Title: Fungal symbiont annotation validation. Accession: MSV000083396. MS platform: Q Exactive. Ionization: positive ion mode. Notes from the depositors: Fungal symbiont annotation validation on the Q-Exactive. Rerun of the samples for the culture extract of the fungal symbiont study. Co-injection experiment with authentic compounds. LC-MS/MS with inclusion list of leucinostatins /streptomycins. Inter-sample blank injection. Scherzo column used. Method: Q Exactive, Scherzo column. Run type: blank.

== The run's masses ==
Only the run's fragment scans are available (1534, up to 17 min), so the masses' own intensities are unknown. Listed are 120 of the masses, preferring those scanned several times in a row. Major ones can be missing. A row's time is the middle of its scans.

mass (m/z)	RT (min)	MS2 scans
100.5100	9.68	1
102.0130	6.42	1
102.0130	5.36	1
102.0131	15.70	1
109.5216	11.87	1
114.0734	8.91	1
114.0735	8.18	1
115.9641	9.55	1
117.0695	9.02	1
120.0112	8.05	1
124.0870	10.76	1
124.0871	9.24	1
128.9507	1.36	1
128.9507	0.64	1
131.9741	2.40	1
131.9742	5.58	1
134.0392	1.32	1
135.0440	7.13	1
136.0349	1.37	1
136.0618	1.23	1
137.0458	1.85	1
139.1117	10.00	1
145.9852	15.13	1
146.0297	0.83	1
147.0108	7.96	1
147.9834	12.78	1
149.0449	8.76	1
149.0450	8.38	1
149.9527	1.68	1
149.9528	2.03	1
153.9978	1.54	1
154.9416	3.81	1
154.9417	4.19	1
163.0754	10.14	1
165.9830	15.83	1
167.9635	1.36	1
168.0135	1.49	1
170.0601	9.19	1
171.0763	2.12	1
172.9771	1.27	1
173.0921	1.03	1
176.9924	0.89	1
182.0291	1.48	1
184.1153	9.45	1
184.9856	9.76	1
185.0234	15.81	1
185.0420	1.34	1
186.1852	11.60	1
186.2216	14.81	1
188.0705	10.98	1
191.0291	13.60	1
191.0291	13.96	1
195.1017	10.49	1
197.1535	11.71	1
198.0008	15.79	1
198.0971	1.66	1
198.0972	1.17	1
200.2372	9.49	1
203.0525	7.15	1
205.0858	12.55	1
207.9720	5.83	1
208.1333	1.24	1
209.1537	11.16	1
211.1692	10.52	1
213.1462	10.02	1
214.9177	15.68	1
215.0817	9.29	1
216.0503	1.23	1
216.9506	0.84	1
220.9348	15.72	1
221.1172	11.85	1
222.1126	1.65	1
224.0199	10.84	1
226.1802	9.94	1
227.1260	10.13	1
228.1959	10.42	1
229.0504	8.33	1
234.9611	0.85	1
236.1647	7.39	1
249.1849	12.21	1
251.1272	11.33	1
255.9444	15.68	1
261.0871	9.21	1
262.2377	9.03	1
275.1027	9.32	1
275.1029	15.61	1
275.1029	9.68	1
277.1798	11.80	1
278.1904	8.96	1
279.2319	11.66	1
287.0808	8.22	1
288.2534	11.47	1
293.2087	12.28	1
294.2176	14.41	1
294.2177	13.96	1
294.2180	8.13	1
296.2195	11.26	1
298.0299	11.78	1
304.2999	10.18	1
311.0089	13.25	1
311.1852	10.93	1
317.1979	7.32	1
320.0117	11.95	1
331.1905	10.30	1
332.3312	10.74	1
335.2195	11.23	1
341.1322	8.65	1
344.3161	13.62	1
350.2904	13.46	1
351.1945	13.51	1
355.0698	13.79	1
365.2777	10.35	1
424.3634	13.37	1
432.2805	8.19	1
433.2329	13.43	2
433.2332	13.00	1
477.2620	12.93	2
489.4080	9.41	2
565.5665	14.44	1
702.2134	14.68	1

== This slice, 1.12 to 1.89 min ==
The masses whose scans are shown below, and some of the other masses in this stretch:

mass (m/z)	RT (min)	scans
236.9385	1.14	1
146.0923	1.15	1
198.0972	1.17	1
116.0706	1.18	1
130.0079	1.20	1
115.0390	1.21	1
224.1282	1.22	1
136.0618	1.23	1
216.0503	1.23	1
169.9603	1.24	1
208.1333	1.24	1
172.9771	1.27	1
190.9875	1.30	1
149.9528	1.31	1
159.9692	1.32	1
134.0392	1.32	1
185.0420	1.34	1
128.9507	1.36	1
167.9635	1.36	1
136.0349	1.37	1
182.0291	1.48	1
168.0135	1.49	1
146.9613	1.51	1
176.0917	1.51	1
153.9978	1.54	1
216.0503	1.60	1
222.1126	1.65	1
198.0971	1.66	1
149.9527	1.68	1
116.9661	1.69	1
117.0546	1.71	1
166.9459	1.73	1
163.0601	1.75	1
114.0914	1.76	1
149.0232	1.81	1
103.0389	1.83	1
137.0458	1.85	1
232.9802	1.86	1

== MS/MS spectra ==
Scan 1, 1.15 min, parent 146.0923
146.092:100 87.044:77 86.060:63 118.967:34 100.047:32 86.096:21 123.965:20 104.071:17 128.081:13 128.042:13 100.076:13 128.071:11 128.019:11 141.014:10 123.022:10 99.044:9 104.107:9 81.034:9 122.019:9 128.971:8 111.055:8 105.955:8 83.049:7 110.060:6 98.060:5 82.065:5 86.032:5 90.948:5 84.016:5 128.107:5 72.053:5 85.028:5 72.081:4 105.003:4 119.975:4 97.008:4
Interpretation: Ion C5H12N3O2+, likely [M+H]+ of C5H11N3O2; structure open.

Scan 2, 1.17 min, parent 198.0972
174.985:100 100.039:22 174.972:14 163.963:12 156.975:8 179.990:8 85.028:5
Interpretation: Unassigned.

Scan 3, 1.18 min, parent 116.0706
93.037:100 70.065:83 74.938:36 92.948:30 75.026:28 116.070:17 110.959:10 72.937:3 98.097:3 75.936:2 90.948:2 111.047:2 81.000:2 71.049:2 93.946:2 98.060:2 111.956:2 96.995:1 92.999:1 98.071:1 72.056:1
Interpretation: The ion is C5H10NO2+. Much of the strong signal is not assigned to this ion.

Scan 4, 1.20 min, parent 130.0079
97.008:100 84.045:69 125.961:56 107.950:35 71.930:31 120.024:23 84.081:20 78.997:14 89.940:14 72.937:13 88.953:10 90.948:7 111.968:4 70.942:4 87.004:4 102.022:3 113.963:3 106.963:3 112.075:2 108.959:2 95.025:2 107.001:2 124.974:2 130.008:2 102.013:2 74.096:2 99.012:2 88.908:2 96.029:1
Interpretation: Unknown.

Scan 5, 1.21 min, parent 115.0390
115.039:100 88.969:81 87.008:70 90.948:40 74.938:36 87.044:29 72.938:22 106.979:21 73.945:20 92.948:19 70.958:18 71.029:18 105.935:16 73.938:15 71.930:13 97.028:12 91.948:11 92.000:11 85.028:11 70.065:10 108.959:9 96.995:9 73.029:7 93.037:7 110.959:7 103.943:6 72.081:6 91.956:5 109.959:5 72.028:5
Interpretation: Mass differences fit H2O to 97.028, CO to 87.044, C2H4 to 87.008, CH2O to 85.028.

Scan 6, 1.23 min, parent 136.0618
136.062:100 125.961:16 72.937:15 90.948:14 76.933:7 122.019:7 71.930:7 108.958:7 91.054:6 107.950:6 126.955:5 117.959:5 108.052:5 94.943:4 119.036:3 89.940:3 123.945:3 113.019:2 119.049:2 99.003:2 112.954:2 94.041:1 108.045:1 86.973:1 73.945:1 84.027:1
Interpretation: Best ion formula, uncertain: C5H6N5+.

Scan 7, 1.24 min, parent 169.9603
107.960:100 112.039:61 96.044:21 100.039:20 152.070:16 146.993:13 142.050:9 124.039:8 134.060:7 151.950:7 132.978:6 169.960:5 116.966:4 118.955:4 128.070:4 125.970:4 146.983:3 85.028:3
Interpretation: Unassigned.

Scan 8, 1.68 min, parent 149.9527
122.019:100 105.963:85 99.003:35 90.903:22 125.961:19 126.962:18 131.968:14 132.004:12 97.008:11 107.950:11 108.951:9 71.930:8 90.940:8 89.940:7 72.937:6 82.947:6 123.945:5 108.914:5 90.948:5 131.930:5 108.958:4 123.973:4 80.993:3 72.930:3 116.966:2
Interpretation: Reads as inorganic or metal-containing ion. Confidence 0.80.

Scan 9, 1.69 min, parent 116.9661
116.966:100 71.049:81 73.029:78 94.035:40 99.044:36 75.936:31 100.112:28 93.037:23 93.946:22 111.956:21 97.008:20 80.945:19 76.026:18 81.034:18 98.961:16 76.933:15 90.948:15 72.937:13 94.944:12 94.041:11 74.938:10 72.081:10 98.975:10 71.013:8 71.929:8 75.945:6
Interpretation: Mass differences fit 2 H2O to 80.945.

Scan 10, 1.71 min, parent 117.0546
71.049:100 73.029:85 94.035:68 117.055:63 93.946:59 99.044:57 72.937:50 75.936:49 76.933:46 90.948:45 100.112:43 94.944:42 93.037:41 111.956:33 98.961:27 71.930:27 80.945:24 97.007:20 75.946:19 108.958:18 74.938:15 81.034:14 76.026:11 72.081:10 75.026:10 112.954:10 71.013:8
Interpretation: Ion C5H9O3+, likely [M+H]+ of C5H8O3; structure open.

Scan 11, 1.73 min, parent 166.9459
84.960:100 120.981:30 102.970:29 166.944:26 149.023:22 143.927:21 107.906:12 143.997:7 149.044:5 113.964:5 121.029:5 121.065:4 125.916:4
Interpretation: Reads as inorganic or metal-containing ion. Confidence 0.80.

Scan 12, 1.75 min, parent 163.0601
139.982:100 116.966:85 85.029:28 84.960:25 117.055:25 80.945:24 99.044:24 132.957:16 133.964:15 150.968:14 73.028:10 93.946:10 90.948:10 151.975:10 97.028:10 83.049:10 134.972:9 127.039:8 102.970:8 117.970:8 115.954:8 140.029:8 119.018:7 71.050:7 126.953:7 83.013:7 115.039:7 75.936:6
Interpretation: The ion is C6H11O5+. Much of the strong signal is not assigned to this ion.

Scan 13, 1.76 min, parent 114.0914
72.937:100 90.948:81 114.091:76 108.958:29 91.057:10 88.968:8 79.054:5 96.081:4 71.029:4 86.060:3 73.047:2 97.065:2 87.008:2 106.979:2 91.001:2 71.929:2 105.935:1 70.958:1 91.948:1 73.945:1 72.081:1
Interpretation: Best ion formula, uncertain: C6H12NO+. Much of the strong signal is not assigned to this ion.

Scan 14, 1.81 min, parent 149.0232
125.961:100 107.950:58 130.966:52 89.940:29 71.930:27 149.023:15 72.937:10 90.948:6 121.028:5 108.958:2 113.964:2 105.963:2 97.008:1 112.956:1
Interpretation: Reads as inorganic or metal-containing ion. Confidence 0.80.

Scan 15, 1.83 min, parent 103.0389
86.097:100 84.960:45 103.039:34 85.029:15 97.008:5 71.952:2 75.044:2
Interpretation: Mass differences fit H2O to 85.029.

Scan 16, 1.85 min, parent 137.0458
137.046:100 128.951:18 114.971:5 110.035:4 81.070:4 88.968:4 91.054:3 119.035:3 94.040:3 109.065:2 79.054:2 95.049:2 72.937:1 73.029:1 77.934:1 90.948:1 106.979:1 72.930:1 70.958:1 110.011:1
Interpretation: The ion is C5H5N4O+.

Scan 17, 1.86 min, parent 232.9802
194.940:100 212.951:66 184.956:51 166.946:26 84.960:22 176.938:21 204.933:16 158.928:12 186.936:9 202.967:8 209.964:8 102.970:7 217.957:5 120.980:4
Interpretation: Reads as inorganic or metal-containing ion. Confidence 0.80.

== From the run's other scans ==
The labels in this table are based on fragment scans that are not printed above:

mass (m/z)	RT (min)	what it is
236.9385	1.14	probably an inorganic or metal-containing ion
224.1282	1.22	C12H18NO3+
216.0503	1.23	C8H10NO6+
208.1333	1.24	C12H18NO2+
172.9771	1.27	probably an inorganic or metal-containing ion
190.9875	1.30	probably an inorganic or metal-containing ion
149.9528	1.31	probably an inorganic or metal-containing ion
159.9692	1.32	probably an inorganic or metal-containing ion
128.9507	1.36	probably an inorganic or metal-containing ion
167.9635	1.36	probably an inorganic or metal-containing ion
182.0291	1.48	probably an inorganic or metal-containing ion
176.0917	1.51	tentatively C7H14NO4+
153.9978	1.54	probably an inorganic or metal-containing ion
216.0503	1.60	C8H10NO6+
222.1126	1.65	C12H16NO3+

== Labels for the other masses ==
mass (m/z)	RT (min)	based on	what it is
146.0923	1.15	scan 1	probably C5H11N3O2 [M+H]+
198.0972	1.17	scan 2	unknown
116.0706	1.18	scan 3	probably C5H10NO2+ (the spectrum may be mixed)
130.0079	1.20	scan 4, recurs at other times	unknown (perhaps background, or a peak's tail)
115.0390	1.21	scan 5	unknown
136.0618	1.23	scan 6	tentatively C5H6N5+
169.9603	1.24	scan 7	unknown
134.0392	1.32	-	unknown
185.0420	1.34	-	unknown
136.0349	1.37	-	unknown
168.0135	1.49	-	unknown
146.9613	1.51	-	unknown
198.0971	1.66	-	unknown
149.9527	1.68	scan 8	probably an inorganic or metal-containing ion
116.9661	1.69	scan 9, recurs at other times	unknown (perhaps background, or a peak's tail)
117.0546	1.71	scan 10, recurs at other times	probably C5H8O3 [M+H]+ (perhaps background, or a peak's tail)
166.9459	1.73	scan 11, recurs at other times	probably an inorganic or metal-containing ion (perhaps background, or a peak's tail)
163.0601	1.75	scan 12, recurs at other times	probably C6H11O5+ (the spectrum may be mixed) (perhaps background, or a peak's tail)
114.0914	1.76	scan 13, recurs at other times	tentatively C6H12NO+ (the spectrum may be mixed) (perhaps background, or a peak's tail)
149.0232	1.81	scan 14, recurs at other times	probably an inorganic or metal-containing ion (perhaps background, or a peak's tail)
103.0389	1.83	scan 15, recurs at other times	unknown (perhaps background, or a peak's tail)
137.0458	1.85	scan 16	probably C5H5N4O+
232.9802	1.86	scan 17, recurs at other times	probably an inorganic or metal-containing ion (perhaps background, or a peak's tail)